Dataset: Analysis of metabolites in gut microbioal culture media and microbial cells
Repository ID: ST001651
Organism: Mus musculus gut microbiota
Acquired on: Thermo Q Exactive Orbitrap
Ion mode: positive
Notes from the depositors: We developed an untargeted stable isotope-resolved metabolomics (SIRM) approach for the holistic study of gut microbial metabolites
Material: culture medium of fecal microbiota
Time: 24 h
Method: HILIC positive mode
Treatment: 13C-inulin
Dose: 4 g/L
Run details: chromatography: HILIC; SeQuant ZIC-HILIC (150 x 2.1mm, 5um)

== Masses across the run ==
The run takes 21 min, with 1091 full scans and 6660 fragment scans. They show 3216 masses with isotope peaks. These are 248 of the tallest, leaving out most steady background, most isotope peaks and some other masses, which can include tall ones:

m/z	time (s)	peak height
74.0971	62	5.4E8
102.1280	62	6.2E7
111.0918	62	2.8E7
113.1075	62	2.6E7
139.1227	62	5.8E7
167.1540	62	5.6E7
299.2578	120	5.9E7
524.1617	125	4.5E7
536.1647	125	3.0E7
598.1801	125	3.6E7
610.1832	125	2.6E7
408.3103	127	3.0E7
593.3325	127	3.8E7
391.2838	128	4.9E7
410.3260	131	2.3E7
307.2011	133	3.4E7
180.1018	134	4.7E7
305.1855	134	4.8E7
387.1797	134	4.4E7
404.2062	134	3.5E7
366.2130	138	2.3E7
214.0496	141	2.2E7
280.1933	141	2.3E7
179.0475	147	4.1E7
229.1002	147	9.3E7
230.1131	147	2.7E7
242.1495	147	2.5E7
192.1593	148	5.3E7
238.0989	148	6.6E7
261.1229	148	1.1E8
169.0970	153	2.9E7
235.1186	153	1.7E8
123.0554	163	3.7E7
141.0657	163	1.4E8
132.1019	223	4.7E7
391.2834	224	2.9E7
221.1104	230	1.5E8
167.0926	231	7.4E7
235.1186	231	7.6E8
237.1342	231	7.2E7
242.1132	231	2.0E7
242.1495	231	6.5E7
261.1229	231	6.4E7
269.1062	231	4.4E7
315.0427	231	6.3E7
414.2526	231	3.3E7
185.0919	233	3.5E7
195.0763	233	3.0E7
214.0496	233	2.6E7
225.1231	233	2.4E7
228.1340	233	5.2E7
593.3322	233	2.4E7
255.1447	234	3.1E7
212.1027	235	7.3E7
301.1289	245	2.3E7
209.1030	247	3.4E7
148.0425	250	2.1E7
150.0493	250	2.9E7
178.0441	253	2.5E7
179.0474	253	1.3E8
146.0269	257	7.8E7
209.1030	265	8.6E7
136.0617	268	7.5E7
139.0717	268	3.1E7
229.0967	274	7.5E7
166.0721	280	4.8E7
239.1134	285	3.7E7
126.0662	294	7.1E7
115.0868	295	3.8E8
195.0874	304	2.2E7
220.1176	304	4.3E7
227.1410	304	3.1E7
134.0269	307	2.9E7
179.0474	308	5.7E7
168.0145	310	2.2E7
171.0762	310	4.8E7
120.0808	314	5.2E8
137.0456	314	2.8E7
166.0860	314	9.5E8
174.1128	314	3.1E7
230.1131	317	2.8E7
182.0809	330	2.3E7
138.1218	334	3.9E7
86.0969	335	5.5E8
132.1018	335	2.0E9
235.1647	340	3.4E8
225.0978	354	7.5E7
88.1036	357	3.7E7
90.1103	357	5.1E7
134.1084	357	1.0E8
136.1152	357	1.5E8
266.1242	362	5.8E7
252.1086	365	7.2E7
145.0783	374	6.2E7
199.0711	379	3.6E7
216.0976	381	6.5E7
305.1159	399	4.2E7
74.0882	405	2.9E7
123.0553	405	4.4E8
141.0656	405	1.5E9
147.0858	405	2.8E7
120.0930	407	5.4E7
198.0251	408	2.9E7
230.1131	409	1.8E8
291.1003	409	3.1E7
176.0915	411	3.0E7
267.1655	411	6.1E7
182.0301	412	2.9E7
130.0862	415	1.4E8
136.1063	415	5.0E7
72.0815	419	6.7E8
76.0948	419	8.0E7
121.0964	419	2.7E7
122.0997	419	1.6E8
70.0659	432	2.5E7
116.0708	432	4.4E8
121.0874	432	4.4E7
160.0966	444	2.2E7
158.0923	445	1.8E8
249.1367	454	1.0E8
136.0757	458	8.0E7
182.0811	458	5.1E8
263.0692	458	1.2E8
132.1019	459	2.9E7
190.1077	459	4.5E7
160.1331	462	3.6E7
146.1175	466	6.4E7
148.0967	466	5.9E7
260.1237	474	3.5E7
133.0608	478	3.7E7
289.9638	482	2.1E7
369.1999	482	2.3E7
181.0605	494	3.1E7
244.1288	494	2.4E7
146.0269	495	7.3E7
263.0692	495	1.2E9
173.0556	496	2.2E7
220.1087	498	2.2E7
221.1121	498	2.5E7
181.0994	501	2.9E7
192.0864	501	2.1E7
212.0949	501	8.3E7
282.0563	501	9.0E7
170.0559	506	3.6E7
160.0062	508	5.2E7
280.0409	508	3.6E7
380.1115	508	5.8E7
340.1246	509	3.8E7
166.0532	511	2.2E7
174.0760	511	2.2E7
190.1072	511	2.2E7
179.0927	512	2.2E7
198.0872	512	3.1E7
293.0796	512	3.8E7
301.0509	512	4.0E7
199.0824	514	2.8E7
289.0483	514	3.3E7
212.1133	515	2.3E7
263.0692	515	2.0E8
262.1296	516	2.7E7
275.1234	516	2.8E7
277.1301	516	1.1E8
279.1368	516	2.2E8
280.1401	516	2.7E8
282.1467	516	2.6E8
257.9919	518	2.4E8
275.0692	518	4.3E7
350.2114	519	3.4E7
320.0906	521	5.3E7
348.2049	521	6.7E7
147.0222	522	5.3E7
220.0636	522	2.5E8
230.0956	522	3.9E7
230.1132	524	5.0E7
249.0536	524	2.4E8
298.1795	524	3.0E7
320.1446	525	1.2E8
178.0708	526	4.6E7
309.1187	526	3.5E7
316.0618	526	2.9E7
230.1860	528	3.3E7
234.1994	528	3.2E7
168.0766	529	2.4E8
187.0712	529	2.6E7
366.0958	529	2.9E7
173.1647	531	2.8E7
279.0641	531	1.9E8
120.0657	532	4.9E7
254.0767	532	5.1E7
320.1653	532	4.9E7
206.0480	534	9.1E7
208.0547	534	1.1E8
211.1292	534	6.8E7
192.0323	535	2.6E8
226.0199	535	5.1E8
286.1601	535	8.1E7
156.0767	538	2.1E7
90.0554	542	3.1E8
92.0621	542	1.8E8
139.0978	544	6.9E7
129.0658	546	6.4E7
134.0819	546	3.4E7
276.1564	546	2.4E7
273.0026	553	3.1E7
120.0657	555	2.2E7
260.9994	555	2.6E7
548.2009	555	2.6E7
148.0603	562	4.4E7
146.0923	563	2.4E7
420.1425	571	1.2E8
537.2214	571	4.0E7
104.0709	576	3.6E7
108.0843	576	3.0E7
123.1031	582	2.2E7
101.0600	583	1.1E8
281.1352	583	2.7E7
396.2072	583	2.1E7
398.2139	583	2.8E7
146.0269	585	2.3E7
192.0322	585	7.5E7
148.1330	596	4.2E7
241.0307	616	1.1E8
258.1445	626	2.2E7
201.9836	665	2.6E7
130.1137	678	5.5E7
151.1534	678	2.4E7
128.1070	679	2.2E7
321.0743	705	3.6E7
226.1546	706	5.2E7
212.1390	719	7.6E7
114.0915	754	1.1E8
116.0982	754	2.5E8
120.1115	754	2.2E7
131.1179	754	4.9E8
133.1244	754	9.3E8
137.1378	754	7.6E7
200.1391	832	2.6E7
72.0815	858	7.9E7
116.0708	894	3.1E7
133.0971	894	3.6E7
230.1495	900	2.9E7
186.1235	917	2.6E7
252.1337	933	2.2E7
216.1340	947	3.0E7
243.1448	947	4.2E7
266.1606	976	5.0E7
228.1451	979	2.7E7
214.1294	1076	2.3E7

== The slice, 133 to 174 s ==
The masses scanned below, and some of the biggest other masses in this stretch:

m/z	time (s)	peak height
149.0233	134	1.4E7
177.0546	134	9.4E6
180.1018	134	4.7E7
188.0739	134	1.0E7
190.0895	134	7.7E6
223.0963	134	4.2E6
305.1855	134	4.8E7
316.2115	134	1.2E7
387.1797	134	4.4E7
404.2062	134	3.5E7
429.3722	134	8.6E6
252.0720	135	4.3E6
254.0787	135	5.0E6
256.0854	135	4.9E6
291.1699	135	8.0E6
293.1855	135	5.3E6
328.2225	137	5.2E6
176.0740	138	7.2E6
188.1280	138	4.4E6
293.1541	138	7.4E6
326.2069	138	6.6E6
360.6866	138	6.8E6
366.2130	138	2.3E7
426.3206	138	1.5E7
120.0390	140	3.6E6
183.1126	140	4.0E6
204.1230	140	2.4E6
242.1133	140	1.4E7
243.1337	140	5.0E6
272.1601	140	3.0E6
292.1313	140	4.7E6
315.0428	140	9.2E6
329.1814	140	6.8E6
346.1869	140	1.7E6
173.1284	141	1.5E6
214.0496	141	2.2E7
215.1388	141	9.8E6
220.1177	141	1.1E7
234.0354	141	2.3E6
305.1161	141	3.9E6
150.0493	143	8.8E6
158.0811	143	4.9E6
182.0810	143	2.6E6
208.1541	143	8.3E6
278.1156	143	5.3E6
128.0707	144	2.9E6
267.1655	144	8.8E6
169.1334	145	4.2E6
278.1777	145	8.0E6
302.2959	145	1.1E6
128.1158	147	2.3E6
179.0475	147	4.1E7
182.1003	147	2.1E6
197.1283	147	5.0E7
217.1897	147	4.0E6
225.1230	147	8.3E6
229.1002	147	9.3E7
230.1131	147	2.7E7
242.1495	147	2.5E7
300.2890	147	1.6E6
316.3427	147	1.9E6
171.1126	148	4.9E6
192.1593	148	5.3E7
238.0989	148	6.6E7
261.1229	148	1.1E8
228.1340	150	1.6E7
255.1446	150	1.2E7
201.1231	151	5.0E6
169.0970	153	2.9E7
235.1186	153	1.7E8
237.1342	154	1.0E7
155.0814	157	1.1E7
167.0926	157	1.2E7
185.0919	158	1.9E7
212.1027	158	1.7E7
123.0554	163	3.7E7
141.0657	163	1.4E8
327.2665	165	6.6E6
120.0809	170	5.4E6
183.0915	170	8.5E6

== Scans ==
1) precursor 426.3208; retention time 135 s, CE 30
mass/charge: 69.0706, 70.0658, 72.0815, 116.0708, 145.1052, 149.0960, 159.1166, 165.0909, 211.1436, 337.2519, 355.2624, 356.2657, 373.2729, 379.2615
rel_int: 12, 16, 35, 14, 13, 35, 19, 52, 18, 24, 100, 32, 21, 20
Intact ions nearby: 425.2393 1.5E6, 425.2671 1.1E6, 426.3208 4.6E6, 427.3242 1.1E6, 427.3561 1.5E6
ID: The ion is C24H44NO5+. Estimated probability 0.98.
Fragment ions: 69.0706 C5H9+; 149.0960 C10H13O+; 159.1166 C12H15+; 165.0909 C10H13O2+; 337.2519 C24H33O+; 355.2624 C24H35O2+; 373.2729 C24H37O3+

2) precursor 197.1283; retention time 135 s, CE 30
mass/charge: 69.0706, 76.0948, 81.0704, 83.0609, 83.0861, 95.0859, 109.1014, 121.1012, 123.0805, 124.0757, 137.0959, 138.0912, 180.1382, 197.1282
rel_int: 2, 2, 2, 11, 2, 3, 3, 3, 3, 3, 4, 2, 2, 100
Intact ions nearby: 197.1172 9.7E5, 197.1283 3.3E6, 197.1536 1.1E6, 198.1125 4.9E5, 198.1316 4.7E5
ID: Tentative composition C10H17N2O2+. Estimated probability 0.86.
Fragment ions: 69.0706 C5H9+; 81.0704 C6H9+; 83.0609 C4H7N2+; 83.0861 C6H11+; 95.0859 C7H11+; 109.1014 C8H13+; 121.1012 C9H13+; 123.0805 C8H11O+; 124.0757 C7H10NO+; 137.0959 C9H13O+; 138.0912 C8H12NO+; 197.1282 C10H17N2O2+ precursor

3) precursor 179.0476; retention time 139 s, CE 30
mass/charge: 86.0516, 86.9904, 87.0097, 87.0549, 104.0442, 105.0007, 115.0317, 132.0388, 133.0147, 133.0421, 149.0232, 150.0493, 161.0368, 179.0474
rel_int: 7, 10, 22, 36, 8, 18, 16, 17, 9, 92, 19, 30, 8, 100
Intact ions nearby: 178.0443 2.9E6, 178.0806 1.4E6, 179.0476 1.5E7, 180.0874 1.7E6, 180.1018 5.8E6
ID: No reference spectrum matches. No confident formula. Precursor loses CH2O2 to 133.0421, CH2O2 + H2O to 115.0317. Fragments with one fitting formula: 87.0549 C3H7N2O+.

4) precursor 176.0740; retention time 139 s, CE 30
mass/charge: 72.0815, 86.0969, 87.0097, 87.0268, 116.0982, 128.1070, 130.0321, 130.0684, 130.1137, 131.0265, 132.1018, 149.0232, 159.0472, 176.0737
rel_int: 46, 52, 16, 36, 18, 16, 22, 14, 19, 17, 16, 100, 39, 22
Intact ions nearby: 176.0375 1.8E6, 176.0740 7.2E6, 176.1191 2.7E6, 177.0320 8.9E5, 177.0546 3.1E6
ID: Ion C7H14NO2S+, likely [M+H]+ of C7H13NO2S; structure open. Estimated probability 0.93.
Fragment ions: 72.0815 C4H10N+; 86.0969 C5H12N+; 87.0268 C4H7S+; 128.1070 C7H14NO+; 130.0321 C5H8NOS+; 130.0684 C6H12NS+; 132.1018 C6H14NO2+; 159.0472 C7H11O2S+; 176.0737 C7H14NO2S+ precursor

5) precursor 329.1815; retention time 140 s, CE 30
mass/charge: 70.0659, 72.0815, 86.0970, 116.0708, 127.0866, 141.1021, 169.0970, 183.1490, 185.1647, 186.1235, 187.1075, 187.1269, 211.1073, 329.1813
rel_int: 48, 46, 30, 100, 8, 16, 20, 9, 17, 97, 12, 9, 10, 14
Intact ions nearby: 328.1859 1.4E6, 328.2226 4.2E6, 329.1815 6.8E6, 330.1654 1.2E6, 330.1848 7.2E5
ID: Tentatively Asn-Val-Pro, CC(C)C(NC(=O)C(N)CC(N)=O)C(=O)N1CCCC1C(=O)O or a related isomer (C14H24N4O5, [M+H]+). Estimated probability 0.52. Likely class: Carboxylic acids and derivatives.
Fragment ions: 70.0659 C4H8N+; 72.0815 C4H10N+; 86.0970 C5H12N+; 116.0708 C5H10NO2+; 127.0866 C6H11N2O+; 141.1021 C7H13N2O+; 169.0970 C8H13N2O2+; 183.1490 C10H19N2O+; 185.1647 C10H21N2O+; 186.1235 C8H16N3O2+; 187.1075 C8H15N2O3+; 211.1073 C10H15N2O3+; 329.1813 C14H25N4O5+ precursor
Candidates for C14H24N4O5 [M+H]+, with the chance of each: 0.38 Asn-Val-Pro, CC(C)C(NC(=O)C(N)CC(N)=O)C(=O)N1CCCC1C(=O)O; 0.62 not listed

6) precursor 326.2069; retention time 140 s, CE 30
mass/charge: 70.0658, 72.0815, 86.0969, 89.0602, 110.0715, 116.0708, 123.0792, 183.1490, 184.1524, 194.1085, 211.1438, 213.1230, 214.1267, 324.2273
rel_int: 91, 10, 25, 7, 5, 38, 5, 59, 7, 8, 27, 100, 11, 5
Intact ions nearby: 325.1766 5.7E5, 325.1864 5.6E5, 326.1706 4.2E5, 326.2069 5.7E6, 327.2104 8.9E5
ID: Tentatively Ile-Pro-Pro, CCC(C)C(N)C(=O)N1CCCC1C(=O)N1CCCC1C(=O)O or a related isomer (C16H27N3O4, [M+H]+). Estimated probability 0.52.
Fragment ions: 70.0658 C4H8N+; 72.0815 C4H10N+; 86.0969 C5H12N+; 110.0715 C5H8N3+; 116.0708 C5H10NO2+; 183.1490 C10H19N2O+; 211.1438 C11H19N2O2+; 213.1230 C10H17N2O3+
Candidates for C16H27N3O4 [M+H]+, with the chance of each: 0.33 Ile-Pro-Pro, CCC(C)C(N)C(=O)N1CCCC1C(=O)N1CCCC1C(=O)O; 0.13 Leu-Pro-Pro, CC(C)CC(N)C(=O)N1CCCC1C(=O)N1CCCC1C(=O)O; 0.54 not listed

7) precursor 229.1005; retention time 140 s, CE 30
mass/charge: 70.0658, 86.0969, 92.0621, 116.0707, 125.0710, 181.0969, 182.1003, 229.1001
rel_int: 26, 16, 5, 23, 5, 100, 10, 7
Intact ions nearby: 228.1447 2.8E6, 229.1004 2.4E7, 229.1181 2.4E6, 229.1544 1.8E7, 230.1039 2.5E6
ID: Ion C10H17N2O2S+, likely [M+H]+ of C10H16N2O2S; structure open. Estimated probability 0.96.
Fragment ions: 70.0658 C4H8N+; 86.0969 C5H12N+; 116.0707 C5H10NO2+; 125.0710 C6H9N2O+; 181.0969 C9H13N2O2+; 229.1001 C10H17N2O2S+ precursor
Candidates for C10H16N2O2S [M+H]+, with the chance of each: 0.49 cyclo(methionylpropyl), CSCCC1NC(=O)C2CCCN2C1=O; 0.51 not listed

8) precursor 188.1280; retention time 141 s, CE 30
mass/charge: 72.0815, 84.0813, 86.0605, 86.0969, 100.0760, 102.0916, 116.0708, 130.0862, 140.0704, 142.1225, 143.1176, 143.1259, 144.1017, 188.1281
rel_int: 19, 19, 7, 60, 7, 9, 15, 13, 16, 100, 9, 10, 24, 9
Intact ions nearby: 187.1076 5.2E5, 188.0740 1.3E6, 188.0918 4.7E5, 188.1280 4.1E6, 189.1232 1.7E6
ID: Ion C9H18NO3+, likely [M+H]+ of C9H17NO3; structure open. Estimated probability 0.91.
Fragment ions: 72.0815 C4H10N+; 84.0813 C5H10N+; 86.0605 C4H8NO+; 86.0969 C5H12N+; 100.0760 C5H10NO+; 102.0916 C5H12NO+; 116.0708 C5H10NO2+; 130.0862 C6H12NO2+; 140.0704 C7H10NO2+; 142.1225 C8H16NO+; 144.1017 C7H14NO2+; 188.1281 C9H18NO3+ precursor
Candidates for C9H17NO3 [M+H]+, with the chance of each: 0.05 4-methyl-2-(propanoylamino)pentanoic acid, CCC(=O)NC(CC(C)C)C(=O)O; 0.05 4-methyl-2-(2-oxopropylamino)pentanoic acid, CC(=O)CNC(CC(C)C)C(=O)O; 0.04 3-methyl-2-(propanoylamino)pentanoic acid, CCC(=O)NC(C(=O)O)C(C)CC (in silico); 0.86 not listed

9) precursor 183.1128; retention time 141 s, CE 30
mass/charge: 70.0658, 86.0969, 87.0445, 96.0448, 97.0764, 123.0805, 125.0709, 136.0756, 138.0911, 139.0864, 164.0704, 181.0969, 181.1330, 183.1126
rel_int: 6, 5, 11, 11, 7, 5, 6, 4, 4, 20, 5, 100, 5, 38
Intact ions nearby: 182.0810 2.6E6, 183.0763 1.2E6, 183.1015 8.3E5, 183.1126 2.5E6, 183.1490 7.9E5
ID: Ion C9H15N2O2+, likely [M+H]+ of C9H14N2O2; structure open. The spectrum may be mixed.

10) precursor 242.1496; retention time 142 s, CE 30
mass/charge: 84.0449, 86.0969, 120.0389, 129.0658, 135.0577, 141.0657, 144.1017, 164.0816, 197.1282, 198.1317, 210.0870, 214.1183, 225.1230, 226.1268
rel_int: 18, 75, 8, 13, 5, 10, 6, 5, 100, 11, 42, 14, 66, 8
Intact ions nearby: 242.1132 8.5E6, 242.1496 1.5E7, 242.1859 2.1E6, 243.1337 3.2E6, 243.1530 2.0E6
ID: Tentatively CC(C)CC1NC(=O)C(CCC(N)=O)NC1=O or a related isomer (C11H19N3O3, [M+H]+). Estimated probability 0.60.
Fragment ions: 84.0449 C4H6NO+; 86.0969 C5H12N+; 129.0658 C5H9N2O2+; 141.0657 C6H9N2O2+; 144.1017 C7H14NO2+; 164.0816 C8H10N3O+; 197.1282 C10H17N2O2+; 214.1183 C9H16N3O3+; 225.1230 C11H17N2O3+

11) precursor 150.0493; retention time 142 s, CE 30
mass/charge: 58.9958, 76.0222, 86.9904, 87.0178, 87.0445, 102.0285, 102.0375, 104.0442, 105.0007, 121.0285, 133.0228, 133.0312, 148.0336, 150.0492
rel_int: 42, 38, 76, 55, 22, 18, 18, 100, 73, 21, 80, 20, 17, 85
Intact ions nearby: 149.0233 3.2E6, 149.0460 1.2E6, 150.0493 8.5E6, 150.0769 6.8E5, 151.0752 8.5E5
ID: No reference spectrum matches. No confident formula. Precursor loses NH3 to 133.0228, CH2O2 to 104.0442.

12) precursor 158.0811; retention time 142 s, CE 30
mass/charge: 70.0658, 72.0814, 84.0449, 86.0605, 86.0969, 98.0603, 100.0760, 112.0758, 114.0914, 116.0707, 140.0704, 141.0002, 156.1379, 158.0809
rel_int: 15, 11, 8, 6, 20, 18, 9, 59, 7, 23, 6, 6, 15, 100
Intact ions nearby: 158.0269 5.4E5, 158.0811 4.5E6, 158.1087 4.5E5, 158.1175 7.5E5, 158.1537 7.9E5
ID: Ion C7H12NO3+, likely [M+H]+ of C7H11NO3; structure open. Estimated probability 0.94.
Fragment ions: 70.0658 C4H8N+; 72.0814 C4H10N+; 84.0449 C4H6NO+; 86.0605 C4H8NO+; 86.0969 C5H12N+; 98.0603 C5H8NO+; 100.0760 C5H10NO+; 112.0758 C6H10NO+; 114.0914 C6H12NO+; 116.0707 C5H10NO2+; 140.0704 C7H10NO2+; 158.0809 C7H12NO3+ precursor

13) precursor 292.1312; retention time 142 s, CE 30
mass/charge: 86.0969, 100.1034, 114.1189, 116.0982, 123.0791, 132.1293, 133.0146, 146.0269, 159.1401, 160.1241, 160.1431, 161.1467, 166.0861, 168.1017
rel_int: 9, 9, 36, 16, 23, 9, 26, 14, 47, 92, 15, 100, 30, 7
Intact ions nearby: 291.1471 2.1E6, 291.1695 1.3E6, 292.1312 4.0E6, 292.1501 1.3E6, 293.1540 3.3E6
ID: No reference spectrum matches. No confident formula. Fragments with one fitting formula: 86.0969 C5H12N+.

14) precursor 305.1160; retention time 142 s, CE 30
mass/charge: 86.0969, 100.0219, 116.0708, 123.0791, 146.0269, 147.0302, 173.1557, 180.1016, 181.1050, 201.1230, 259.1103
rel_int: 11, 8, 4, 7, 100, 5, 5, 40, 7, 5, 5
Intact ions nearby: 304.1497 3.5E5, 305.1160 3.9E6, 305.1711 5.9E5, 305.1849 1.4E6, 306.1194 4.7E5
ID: Ion C12H21N2O5S+, likely [M+H]+ of C12H20N2O5S; structure open. Estimated probability 0.92.
Fragment ions: 86.0969 C5H12N+; 100.0219 C4H6NS+; 116.0708 C5H10NO2+; 146.0269 C5H8NO2S+; 180.1016 C10H14NO2+; 201.1230 C9H17N2O3+

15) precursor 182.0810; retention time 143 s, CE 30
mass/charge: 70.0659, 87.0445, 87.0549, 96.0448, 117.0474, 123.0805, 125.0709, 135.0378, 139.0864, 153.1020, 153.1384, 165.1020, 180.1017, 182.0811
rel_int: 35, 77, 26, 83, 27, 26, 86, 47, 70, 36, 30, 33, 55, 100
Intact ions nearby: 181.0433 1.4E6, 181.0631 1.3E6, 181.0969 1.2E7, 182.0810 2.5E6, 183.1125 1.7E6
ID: Ion C9H12NO3+, likely [M+H]+ of C9H11NO3; structure open.

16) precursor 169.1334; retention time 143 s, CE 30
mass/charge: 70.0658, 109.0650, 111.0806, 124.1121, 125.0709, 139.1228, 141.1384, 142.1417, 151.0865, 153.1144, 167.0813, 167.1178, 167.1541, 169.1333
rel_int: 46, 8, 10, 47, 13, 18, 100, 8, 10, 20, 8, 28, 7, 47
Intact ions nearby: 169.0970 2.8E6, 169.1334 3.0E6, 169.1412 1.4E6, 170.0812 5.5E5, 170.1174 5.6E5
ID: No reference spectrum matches. Ranked ion formulas (unconfirmed): C9H17N2O+ 0.79. Under C9H17N2O+: assigned ions: 141.1384 C8H17N2+, 139.1228 C8H15N2+, 125.0709 C6H9N2O+, 124.1121 C8H14N+, 111.0806 C7H11O+, 109.0650 C7H9O+, 70.0658 C4H8N+. Precursor loses CO to 141.1384, CH3NO to 124.1121. The spectrum may be mixed.

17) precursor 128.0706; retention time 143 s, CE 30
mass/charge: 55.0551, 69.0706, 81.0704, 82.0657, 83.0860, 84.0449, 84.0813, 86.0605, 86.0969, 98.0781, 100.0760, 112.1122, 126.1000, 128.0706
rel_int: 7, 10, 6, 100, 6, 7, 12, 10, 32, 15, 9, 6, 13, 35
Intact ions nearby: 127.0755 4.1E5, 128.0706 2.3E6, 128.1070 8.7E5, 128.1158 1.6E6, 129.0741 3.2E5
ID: The ion is C6H10NO2+. Estimated probability 0.99.
Fragment ions: 55.0551 C4H7+; 69.0706 C5H9+; 82.0657 C5H8N+; 84.0449 C4H6NO+; 84.0813 C5H10N+; 86.0605 C4H8NO+; 100.0760 C5H10NO+; 128.0706 C6H10NO2+ precursor

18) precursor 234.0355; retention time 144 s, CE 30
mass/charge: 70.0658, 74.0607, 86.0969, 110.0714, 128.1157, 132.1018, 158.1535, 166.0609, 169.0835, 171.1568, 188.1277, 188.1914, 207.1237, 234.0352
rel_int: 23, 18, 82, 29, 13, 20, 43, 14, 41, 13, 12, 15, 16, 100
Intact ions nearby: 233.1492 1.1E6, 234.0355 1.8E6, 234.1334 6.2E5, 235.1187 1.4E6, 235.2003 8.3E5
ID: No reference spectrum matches. No confident formula.

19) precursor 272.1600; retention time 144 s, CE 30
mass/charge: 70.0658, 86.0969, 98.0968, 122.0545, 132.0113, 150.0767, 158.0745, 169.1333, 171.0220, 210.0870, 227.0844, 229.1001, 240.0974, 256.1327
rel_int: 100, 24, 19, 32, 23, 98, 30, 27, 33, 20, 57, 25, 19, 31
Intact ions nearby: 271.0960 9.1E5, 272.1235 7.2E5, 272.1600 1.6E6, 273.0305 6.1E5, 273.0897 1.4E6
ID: Tentative composition C12H22N3O4+. Possibly formed in the source. Estimated probability 0.53. The spectrum may be mixed.
Fragment ions: 70.0658 C4H8N+; 86.0969 C5H12N+; 98.0968 C6H12N+; 150.0767 C5H12NO4+; 169.1333 C9H17N2O+; 210.0870 C9H12N3O3+

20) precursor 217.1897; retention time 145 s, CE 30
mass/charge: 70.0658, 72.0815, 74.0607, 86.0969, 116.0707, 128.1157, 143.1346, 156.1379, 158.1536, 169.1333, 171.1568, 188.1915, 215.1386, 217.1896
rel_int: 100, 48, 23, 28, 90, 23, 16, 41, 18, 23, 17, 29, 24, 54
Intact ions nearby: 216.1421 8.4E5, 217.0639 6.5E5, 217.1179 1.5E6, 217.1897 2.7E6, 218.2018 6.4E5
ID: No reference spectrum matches. No confident formula. Fragments with one fitting formula: 116.0707 C5H10NO2+, 86.0969 C5H12N+, 74.0607 C3H8NO+. Commonly read as 86.0969 (leucine or isoleucine immonium), though other structures fit. The spectrum may be mixed.

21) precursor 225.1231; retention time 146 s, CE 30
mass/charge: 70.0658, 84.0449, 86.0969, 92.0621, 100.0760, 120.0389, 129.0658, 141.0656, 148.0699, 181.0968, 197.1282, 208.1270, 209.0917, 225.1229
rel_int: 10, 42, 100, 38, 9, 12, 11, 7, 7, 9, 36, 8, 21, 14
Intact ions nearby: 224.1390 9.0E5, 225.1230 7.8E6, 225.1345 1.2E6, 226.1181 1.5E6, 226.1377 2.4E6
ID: Elutes with scan 10, and the two masses fit one molecule, C11H19N3O3, as [M+H]+ there and [M+H-NH3]+ here. The ion is then C11H17N2O3+.
Fragment ions: 70.0658 C4H8N+; 84.0449 C4H6NO+; 86.0969 C5H12N+; 92.0621 C7H8+•; 100.0760 C5H10NO+; 129.0658 C5H9N2O2+; 141.0656 C6H9N2O2+; 181.0968 C9H13N2O2+; 197.1282 C10H17N2O2+; 209.0917 C10H13N2O3+; 225.1229 C11H17N2O3+ precursor

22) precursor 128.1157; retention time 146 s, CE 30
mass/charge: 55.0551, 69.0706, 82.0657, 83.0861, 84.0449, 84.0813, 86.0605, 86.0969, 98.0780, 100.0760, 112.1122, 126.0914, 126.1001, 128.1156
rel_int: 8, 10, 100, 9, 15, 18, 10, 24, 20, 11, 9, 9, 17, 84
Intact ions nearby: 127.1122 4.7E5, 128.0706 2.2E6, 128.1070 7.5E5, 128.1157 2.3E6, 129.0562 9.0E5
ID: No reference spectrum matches. No confident formula. The spectrum may be mixed.

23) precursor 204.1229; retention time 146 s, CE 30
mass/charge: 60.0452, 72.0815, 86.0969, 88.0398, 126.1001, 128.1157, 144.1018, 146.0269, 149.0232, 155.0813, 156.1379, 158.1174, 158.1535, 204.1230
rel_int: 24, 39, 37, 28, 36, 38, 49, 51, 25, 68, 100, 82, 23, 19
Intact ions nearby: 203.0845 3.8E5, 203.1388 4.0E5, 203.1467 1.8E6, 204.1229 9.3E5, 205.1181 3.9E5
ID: The ion is C9H18NO4+.

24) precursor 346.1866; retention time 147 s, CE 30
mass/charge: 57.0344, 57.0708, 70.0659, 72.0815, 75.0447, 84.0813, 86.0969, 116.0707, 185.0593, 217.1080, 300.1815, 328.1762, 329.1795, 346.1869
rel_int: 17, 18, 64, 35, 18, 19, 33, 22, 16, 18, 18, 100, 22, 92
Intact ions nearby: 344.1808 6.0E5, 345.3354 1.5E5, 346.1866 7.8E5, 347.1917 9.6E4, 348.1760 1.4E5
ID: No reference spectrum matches. Ranked ion formulas (unconfirmed): C16H28NO7+ 0.55. If right, neutral C16H27NO7, [M+H]+. Under C16H28NO7+: peaks explained: 328.1762 C16H26NO6+, 300.1815 C15H26NO5+, 217.1080 C10H17O5+, 185.0593 C12H9O2+, 116.0707 C5H10NO2+, 86.0969 C5H12N+, 84.0813 C5H10N+, 75.0447 C3H7O2+, 72.0815 C4H10N+, 70.0659 C4H8N+, 57.0708 C4H9+, 57.0344 C3H5O+. Precursor loses H2O to 328.1762, CH2O2 to 300.1815.

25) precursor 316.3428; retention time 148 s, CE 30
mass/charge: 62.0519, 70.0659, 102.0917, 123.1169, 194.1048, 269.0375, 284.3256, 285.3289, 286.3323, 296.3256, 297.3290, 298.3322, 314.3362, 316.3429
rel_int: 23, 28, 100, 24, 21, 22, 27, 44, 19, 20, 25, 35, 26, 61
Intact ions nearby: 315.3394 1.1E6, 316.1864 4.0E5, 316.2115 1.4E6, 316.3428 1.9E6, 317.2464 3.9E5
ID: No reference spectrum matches. No confident formula. Precursor loses H2O to 298.3322. Fragments with one fitting formula: 102.0917 C5H12NO+, 70.0659 C4H8N+. Commonly read as 70.0659 (proline immonium), though other structures fit. The spectrum may be mixed.

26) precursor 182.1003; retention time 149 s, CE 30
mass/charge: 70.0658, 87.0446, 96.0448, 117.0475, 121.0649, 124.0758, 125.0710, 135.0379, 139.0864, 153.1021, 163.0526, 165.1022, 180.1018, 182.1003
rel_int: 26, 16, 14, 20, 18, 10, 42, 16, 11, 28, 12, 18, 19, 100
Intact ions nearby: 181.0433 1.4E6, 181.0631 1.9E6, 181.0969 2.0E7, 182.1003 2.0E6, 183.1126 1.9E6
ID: The ion is C9H13N2O2+. The selected precursor is its M+1 isotope peak. Estimated probability 0.95.

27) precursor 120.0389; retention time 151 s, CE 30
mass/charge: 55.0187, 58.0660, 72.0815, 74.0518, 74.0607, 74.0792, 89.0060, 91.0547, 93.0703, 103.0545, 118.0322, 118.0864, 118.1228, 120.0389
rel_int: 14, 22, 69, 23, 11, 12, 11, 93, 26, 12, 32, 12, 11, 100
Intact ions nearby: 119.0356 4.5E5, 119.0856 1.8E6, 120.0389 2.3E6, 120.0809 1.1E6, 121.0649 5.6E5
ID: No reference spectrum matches. No confident formula.

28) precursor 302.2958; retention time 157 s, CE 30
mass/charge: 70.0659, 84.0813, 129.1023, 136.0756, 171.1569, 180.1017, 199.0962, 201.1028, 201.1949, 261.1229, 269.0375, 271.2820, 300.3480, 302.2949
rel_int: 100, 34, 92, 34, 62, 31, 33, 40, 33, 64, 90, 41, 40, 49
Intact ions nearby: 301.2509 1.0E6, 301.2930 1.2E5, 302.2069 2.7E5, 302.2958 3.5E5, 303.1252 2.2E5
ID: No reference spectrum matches. No confident formula. Fragments with one fitting formula: 84.0813 C5H10N+. Commonly read as 84.0813 (lysine or pipecolate immonium), though other structures fit. The spectrum may be mixed.

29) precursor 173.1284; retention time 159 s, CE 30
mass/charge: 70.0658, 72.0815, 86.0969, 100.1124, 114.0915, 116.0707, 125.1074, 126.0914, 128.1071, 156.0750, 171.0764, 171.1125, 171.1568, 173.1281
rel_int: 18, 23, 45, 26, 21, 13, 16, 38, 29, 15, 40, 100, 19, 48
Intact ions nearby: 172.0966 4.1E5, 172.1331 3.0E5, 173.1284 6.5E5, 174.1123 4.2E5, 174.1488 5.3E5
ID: Ion C8H17N2O2+, likely [M+H]+ of C8H16N2O2; structure open. Estimated probability 0.86.
Fragment ions: 70.0658 C4H8N+; 72.0815 C4H10N+; 86.0969 C5H12N+; 100.1124 C6H14N+; 114.0915 C6H12NO+; 116.0707 C5H10NO2+; 125.1074 C7H13N2+; 126.0914 C7H12NO+; 128.1071 C7H14NO+; 173.1281 C8H17N2O2+ precursor

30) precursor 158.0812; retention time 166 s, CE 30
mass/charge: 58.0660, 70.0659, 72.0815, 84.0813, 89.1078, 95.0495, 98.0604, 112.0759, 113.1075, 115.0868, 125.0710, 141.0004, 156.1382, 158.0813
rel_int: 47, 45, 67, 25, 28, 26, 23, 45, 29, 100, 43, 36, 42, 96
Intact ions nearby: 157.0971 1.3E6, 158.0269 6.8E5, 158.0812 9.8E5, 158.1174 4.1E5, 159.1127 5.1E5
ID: Ion C7H12NO3+, likely [M+H]+ of C7H11NO3; structure open. The spectrum may be mixed.

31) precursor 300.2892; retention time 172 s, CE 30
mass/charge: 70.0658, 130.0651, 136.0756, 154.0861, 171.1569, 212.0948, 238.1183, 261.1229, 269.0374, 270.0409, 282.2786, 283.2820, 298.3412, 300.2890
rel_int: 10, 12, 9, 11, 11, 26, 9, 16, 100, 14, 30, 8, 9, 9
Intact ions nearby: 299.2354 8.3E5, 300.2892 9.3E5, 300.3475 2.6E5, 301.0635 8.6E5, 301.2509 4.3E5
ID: Ion C18H38NO2+, likely [M+H]+ of C18H37NO2; structure open. Much of the strong signal is not assigned to this ion. The spectrum may be mixed.

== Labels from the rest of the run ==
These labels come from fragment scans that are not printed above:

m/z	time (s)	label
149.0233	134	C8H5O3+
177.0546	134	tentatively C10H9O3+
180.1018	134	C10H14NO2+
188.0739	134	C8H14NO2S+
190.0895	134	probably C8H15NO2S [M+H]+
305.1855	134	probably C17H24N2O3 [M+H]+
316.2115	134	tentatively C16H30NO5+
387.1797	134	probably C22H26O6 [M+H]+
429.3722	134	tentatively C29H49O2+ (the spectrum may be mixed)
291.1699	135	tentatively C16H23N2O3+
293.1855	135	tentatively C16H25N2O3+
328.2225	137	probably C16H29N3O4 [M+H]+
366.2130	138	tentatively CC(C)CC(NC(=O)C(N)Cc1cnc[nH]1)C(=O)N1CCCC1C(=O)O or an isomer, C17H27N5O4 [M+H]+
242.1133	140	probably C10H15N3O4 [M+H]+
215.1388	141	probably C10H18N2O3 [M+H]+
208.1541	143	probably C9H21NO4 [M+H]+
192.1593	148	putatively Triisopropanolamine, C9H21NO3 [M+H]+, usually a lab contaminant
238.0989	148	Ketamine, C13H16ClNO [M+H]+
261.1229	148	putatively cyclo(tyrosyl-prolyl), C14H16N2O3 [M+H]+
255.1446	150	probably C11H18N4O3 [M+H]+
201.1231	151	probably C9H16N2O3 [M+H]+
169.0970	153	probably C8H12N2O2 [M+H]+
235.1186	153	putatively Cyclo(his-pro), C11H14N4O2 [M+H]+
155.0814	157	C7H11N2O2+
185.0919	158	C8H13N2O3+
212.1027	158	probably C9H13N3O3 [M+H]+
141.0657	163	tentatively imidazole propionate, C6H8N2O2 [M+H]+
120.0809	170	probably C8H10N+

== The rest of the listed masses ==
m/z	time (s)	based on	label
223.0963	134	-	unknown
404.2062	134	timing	probably [M+NH4]+ of the molecule that gives 387.1797 (C22H26O6)
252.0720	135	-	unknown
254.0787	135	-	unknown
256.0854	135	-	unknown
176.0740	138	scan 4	probably C7H13NO2S [M+H]+
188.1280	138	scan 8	probably C9H17NO3 [M+H]+
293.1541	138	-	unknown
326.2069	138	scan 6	tentatively Ile-Pro-Pro or an isomer, C16H27N3O4 [M+H]+
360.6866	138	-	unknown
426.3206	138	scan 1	C24H44NO5+
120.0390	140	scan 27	unknown
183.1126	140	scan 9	probably C9H14N2O2 [M+H]+ (the spectrum may be mixed)
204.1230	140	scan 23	probably C9H18NO4+
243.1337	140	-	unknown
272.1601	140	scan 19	tentatively C12H22N3O4+ (the spectrum may be mixed)
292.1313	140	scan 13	unknown
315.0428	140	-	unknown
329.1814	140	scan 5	tentatively Asn-Val-Pro or an isomer, C14H24N4O5 [M+H]+
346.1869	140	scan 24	unknown
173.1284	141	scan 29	probably C8H16N2O2 [M+H]+
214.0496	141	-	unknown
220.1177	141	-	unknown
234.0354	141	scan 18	unknown
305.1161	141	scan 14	probably C12H20N2O5S [M+H]+
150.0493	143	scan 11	unknown
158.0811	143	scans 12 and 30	probably C7H11NO3 [M+H]+
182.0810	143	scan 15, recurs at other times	probably C9H11NO3 [M+H]+ (perhaps background, or a peak's tail)
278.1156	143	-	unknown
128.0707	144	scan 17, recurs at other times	C6H10NO2+ (perhaps background, or a peak's tail)
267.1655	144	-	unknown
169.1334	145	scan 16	unknown
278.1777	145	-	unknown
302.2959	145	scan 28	unknown
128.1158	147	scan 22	unknown
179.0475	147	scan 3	unknown
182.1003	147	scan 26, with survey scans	probably an isotope peak of 181.0969
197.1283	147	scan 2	tentatively C10H17N2O2+
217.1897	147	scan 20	unknown
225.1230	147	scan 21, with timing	probably [M+H-NH3]+ of the molecule that gives 242.1495 (tentatively CC(C)CC1NC(=O)C(CCC(N)=O)NC1=O or an isomer)
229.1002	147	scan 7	probably C10H16N2O2S [M+H]+
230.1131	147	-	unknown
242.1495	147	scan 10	tentatively CC(C)CC1NC(=O)C(CCC(N)=O)NC1=O or an isomer, C11H19N3O3 [M+H]+
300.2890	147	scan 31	probably C18H37NO2 [M+H]+ (the spectrum may be mixed)
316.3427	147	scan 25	unknown
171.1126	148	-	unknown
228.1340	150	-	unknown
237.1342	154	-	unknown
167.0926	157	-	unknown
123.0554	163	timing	probably [M+H-H2O]+ of the molecule that gives 141.0657 (tentatively imidazole propionate)
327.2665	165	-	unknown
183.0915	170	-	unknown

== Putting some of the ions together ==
- At 134 s, 2 masses probably come from one molecule, C22H26O6: 387.1797 [M+H]+ and 404.2062 [M+NH4]+.
- At 147 s, 2 masses probably come from one molecule, tentatively CC(C)CC1NC(=O)C(CCC(N)=O)NC1=O or an isomer (C11H19N3O3): 242.1495 [M+H]+ and 225.1230 [M+H-NH3]+.
- At 163 s, 2 masses probably come from one molecule, tentatively imidazole propionate (C6H8N2O2): 141.0657 [M+H]+ and 123.0554 [M+H-H2O]+.